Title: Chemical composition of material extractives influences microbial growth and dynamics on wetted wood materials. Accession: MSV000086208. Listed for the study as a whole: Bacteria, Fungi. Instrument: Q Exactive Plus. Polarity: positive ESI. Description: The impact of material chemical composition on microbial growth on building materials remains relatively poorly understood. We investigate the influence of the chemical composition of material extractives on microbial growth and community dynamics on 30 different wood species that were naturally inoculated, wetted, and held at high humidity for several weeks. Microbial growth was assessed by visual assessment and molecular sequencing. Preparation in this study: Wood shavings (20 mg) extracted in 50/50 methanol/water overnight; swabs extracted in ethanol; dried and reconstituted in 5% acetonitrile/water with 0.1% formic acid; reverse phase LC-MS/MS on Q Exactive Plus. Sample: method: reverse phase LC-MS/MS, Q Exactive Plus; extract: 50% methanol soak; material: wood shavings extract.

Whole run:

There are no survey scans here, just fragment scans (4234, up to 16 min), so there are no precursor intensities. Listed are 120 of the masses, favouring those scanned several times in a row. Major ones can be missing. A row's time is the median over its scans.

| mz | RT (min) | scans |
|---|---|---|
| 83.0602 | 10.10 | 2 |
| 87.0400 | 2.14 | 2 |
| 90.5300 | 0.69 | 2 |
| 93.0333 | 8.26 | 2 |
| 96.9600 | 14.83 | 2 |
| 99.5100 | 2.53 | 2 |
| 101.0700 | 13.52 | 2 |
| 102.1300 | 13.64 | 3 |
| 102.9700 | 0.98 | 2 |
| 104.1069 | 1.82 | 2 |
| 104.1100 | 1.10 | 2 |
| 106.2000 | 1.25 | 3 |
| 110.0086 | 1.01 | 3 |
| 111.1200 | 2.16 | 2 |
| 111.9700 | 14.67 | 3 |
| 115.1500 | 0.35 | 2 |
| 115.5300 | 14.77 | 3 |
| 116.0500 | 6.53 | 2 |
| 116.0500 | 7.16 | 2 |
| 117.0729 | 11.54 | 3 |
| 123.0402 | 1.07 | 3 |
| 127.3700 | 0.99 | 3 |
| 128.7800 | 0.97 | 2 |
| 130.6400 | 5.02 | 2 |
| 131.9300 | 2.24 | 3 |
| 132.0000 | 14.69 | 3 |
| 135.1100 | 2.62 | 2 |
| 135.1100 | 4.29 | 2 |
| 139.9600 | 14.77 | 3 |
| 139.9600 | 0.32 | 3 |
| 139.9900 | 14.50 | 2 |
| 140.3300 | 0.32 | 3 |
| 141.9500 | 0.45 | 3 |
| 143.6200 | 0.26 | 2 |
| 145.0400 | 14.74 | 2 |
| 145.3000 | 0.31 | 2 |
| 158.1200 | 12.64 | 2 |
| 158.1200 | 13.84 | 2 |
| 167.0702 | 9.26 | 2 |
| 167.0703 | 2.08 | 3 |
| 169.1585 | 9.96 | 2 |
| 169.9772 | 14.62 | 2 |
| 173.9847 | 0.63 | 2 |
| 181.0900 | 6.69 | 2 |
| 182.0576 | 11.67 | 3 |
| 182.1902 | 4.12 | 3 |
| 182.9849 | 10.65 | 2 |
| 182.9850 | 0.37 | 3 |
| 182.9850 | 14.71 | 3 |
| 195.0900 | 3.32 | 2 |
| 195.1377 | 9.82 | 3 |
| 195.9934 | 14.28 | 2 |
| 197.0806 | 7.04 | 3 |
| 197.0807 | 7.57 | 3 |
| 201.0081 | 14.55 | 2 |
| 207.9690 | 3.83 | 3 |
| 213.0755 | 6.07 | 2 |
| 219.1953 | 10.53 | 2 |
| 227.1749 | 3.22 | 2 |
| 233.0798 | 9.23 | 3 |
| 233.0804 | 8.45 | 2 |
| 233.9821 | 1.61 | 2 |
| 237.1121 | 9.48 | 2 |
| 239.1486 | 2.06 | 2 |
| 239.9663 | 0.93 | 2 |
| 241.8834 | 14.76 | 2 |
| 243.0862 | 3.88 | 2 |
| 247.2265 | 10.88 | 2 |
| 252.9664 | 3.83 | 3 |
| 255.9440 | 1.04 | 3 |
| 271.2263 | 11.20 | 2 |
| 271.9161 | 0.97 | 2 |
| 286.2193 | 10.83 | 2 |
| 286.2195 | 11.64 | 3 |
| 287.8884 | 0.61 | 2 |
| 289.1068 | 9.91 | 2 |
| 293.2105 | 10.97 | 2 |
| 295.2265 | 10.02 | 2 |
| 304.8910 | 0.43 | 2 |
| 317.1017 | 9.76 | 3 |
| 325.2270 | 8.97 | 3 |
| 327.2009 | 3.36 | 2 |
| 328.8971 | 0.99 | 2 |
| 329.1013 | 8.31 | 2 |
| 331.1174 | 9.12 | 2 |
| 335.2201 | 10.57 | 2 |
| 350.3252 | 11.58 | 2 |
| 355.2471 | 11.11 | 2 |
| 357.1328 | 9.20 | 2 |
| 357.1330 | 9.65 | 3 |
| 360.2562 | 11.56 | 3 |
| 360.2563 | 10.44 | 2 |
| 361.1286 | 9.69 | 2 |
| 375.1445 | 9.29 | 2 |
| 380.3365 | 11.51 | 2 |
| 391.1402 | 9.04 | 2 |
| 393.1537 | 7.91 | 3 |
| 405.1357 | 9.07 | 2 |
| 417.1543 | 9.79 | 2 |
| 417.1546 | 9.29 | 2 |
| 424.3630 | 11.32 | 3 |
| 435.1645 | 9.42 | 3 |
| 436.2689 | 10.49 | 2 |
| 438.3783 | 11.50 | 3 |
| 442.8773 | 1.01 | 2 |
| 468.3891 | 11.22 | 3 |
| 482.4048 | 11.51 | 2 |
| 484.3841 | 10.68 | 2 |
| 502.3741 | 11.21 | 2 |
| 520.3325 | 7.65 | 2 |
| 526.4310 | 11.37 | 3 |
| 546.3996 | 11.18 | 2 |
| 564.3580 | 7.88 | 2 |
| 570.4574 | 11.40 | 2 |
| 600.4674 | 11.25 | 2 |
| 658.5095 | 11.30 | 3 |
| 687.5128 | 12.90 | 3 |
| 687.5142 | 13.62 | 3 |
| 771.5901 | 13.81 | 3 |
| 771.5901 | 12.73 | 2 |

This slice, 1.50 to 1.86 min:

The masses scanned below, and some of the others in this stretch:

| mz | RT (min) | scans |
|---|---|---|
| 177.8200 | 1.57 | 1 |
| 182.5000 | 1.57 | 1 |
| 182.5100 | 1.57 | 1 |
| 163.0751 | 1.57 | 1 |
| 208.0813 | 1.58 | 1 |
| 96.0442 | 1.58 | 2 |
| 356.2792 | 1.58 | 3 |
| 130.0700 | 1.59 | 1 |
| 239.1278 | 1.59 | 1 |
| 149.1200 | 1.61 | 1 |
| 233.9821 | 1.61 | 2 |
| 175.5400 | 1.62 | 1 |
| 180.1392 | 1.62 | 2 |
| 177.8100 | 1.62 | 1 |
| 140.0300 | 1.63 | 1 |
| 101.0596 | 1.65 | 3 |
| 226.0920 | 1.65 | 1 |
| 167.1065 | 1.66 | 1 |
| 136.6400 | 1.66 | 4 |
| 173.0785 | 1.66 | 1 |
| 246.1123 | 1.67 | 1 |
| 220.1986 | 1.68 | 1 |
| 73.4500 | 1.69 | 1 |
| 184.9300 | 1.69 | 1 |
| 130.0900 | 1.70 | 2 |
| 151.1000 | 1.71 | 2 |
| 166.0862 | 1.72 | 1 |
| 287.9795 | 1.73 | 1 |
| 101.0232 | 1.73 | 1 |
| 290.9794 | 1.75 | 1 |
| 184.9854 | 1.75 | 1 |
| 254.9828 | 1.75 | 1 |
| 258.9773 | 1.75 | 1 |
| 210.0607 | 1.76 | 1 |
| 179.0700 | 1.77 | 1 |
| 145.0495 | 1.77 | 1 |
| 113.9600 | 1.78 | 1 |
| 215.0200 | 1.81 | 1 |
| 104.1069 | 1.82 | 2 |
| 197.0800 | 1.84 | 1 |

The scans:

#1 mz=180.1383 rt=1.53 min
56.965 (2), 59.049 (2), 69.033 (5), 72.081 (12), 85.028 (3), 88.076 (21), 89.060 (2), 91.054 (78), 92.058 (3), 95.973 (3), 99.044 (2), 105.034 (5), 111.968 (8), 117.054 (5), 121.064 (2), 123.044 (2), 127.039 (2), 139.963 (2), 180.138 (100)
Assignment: Composition C11H18NO+; not identified further. Class: Benzene and substituted derivatives.
Peak assignments: 69.033 C4H5O+ (loss of C7H13N) | 72.081 C4H10N+ (loss of C7H8O) | 88.076 C4H10NO+ (loss of C7H8) | 91.054 C7H7+ (loss of C4H11NO) | 180.138 C11H18NO+ (precursor)
Ranked candidates for C11H18NO [M]+: benzyl-(2-hydroxyethyl)-dimethylazanium, C[N+](C)(CCO)Cc1ccccc1: 0.18 | none of these: 0.82

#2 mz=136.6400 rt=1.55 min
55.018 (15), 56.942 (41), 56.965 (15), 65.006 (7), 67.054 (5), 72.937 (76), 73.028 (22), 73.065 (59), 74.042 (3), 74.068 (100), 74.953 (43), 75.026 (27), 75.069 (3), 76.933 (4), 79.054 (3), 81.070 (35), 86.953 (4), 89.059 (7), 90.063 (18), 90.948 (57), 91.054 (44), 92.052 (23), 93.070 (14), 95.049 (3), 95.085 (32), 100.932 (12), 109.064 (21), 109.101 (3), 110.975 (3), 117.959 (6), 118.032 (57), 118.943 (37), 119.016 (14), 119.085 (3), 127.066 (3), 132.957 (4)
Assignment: No formula scored well. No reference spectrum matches.

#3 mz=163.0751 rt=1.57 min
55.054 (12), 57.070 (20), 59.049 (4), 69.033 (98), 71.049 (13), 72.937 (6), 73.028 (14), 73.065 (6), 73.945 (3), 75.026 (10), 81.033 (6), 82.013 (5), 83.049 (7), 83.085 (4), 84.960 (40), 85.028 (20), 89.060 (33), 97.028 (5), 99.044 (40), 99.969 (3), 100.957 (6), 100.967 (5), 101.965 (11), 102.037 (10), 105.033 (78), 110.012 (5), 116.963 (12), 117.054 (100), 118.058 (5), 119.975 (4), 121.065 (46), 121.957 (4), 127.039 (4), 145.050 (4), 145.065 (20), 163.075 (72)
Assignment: C10H11O2+; most likely C10H10O2 as [M+H]+. No structure assigned.
Peak assignments: 55.054 C4H7+ (loss of C6H4O2) | 69.033 C4H5O+ (loss of C6H6O) | 71.049 C4H7O+ (loss of C6H4O) | 73.028 C3H5O2+ (loss of C7H6) | 81.033 C5H5O+ (loss of C5H6O) | 83.049 C5H7O+ (loss of C5H4O) | 85.028 C4H5O2+ (loss of C6H6) | 97.028 C5H5O2+ (loss of C5H6) | 99.044 C5H7O2+ (loss of C5H4) | 105.033 C7H5O+ (loss of C3H6O) | 121.065 C8H9O+ (loss of C2H2O) | 145.065 C10H9O+ (loss of H2O) | 163.075 C10H11O2+ (precursor)
Ranked candidates for C10H10O2 [M+H]+: Benzoylacetone, CC(=O)CC(=O)c1ccccc1: 0.09 | Allyl benzoate, C=CCOC(=O)c1ccccc1: 0.03 | none of these: 0.88

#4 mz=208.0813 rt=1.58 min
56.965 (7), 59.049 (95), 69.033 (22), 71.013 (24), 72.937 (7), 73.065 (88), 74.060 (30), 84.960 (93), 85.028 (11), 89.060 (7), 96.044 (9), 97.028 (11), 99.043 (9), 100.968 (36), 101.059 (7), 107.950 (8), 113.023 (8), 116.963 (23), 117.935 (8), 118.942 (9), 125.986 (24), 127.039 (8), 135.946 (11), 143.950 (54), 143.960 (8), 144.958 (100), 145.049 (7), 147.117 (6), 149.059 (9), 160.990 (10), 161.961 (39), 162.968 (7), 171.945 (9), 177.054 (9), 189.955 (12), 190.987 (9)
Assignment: Composition C7H14NO6+; not identified further. This scan alone may not settle the call. Some main peaks are unassigned, so the spectrum may be mixed.

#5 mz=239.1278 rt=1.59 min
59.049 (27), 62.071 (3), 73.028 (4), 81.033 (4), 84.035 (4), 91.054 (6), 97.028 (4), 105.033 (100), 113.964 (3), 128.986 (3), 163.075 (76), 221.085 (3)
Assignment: C13H19O4+; most likely C13H18O4 as [M+H]+. No structure assigned.
Peak assignments: 59.049 C3H7O+ (loss of C10H12O3) | 81.033 C5H5O+ (loss of C8H14O3) | 91.054 C7H7+ (loss of C6H12O4) | 105.033 C7H5O+ (loss of C6H14O3) | 163.075 C10H11O2+ (loss of C3H8O2)
Ranked candidates for C13H18O4 [M+H]+: 2-[2-(2-methoxyethoxy)ethoxy]-1-phenylethanone, COCCOCCOCC(=O)c1ccccc1: 0.14 | 1-(2-hydroxypropoxy)propan-2-yl benzoate, CC(O)COCC(C)OC(=O)c1ccccc1: 0.09 | none of these: 0.77

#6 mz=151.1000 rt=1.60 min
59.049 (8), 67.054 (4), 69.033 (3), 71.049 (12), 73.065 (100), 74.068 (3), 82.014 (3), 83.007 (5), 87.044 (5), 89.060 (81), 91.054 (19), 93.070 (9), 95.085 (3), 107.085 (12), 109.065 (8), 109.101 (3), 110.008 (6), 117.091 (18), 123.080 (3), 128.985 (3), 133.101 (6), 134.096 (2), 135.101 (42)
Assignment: Fragments with one fitting formula: 93.070 C7H9+, 91.054 C7H7+. Commonly read as 91.054 (benzyl or tropylium), though other structures fit. No formula scored well. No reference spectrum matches.

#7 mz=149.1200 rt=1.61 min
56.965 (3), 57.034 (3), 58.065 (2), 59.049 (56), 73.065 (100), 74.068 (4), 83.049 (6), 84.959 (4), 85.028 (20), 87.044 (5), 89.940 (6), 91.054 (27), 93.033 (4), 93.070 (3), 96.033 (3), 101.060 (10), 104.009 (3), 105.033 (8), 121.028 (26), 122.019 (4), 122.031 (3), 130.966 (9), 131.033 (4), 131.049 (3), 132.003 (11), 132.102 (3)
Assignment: Fragments with one fitting formula: 91.054 C7H7+. Commonly read as 91.054 (benzyl or tropylium), though other structures fit. No formula scored well. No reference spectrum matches.

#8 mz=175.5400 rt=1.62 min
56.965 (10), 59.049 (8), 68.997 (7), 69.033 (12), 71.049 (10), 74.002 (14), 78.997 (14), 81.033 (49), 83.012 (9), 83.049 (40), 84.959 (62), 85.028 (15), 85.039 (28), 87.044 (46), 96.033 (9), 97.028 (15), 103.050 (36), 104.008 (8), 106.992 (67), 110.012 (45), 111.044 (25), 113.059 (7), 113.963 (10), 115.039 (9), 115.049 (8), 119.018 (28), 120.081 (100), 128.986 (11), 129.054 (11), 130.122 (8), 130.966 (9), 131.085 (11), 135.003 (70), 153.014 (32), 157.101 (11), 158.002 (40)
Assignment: No formula scored well. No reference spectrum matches.

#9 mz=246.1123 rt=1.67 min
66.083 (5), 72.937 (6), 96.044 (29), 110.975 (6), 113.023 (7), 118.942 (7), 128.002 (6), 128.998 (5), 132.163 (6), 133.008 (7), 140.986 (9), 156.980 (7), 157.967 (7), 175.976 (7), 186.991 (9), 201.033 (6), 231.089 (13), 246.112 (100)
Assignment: Best ion formula, uncertain: C14H16NO3+.

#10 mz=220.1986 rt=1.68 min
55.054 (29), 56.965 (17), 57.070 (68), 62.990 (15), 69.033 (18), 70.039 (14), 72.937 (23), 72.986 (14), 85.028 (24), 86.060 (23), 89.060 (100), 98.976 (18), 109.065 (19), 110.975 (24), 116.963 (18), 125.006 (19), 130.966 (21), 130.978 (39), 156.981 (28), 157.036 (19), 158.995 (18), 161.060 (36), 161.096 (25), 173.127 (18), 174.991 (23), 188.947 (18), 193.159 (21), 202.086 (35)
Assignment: No formula scored well. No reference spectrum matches.

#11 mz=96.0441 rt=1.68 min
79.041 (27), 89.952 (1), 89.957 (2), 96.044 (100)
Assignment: C5H6NO+; most likely C5H5NO as [M+H]+. No structure assigned.
Ranked candidates for C5H5NO [M+H]+: Pyridine-N-oxide, [O-][n+]1ccccc1: 0.15 | none of these: 0.85

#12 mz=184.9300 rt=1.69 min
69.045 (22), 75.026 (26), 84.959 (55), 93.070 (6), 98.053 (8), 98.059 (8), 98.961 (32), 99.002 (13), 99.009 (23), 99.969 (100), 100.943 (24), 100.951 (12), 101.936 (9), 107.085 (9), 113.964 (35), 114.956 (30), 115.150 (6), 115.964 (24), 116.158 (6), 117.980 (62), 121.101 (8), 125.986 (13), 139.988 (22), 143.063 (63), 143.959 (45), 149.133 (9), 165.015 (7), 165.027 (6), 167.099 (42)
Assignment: No formula scored well. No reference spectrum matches.

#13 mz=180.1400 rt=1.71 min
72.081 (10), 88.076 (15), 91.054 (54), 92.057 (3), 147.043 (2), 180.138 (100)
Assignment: Composition C11H18NO+; not identified further. Class: Benzene and substituted derivatives.
Peak assignments: 72.081 C4H10N+ (loss of C7H8O) | 88.076 C4H10NO+ (loss of C7H8) | 91.054 C7H7+ (loss of C4H11NO) | 180.138 C11H18NO+ (precursor)

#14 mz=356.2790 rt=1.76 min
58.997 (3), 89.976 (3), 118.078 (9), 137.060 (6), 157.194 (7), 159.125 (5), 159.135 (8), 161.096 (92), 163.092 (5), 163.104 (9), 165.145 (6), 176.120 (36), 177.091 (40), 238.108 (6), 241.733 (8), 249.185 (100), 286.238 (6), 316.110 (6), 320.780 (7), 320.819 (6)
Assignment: Best ion formula, uncertain: C20H38NO4+.
Peak assignments: 137.060 C8H9O2+ | 157.194 C11H25+ (loss of C9H13NO4) | 161.096 C11H13O+ | 177.091 C11H13O2+ | 286.238 C16H32NO3+ (loss of C4H6O)

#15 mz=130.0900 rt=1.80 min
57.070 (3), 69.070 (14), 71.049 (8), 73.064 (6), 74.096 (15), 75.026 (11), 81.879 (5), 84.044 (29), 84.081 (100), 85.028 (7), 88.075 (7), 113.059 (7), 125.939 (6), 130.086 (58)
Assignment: No formula scored well. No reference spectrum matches.

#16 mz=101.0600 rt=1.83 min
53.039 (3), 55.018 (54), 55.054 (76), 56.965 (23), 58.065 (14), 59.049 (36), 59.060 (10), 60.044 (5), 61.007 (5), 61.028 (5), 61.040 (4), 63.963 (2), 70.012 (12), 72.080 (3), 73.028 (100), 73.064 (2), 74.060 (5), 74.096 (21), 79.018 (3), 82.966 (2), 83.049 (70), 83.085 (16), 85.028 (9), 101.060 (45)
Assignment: Composition C5H9O2+; not identified further. Possibly formed in the source.
Peak assignments: 55.018 C3H3O+ (loss of C2H6O) | 55.054 C4H7+ (loss of CH2O2) | 59.049 C3H7O+ (loss of C2H2O) | 61.028 C2H5O2+ (loss of C3H4) | 73.028 C3H5O2+ (loss of C2H4) | 83.049 C5H7O+ (loss of H2O) | 85.028 C4H5O2+ (loss of CH4) | 101.060 C5H9O2+ (precursor)

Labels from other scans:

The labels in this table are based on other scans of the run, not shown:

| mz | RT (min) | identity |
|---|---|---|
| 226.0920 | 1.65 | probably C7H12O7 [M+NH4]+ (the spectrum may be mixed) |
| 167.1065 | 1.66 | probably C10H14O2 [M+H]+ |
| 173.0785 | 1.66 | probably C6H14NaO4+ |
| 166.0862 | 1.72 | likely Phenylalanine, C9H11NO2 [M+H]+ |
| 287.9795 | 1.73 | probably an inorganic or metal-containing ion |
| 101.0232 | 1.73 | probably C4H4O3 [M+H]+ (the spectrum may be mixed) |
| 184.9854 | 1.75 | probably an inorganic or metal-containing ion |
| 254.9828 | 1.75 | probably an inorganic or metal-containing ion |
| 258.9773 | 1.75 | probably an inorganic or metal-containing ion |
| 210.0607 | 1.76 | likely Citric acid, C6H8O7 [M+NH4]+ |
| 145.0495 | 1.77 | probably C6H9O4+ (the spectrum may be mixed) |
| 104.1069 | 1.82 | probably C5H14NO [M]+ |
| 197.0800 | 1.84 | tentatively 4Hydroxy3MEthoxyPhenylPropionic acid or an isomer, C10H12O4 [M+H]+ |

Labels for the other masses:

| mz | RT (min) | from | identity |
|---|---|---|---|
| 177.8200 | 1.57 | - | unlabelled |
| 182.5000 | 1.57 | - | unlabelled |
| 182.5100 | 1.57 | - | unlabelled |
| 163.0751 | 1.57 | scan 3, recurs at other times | probably C10H10O2 [M+H]+ (perhaps background, or a peak's tail) |
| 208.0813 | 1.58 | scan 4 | probably C7H14NO6+ (the spectrum may be mixed) |
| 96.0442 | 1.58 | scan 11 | probably C5H5NO [M+H]+ |
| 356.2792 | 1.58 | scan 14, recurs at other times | tentatively C20H38NO4+ (perhaps background, or a peak's tail) |
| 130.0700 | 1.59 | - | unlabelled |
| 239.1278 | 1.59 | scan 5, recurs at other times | probably C13H18O4 [M+H]+ (perhaps background, or a peak's tail) |
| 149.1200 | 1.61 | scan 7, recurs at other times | unlabelled (perhaps background, or a peak's tail) |
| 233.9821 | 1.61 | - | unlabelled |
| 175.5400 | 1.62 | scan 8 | unlabelled |
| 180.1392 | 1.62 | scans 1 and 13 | C11H18NO+ |
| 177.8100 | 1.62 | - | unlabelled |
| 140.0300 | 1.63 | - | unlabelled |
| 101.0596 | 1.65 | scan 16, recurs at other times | C5H9O2+ (perhaps background, or a peak's tail) |
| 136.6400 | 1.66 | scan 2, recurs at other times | unlabelled (perhaps background, or a peak's tail) |
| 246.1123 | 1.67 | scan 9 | tentatively C14H16NO3+ |
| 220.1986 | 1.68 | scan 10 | unlabelled |
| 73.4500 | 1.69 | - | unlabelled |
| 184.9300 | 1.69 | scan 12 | unlabelled |
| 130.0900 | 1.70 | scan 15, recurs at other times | unlabelled (perhaps background, or a peak's tail) |
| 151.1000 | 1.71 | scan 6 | unlabelled |
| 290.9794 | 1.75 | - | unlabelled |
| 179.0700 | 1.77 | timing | probably [M+H-H2O]+ of the molecule that gives 197.0800 (tentatively 4Hydroxy3MEthoxyPhenylPropionic acid or an isomer) |
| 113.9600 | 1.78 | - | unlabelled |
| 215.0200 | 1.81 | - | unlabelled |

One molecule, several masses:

- At 1.84 min, 2 masses probably come from one molecule, tentatively 4Hydroxy3MEthoxyPhenylPropionic acid or an isomer (C10H12O4): 197.0800 [M+H]+ and 179.0700 [M+H-H2O]+.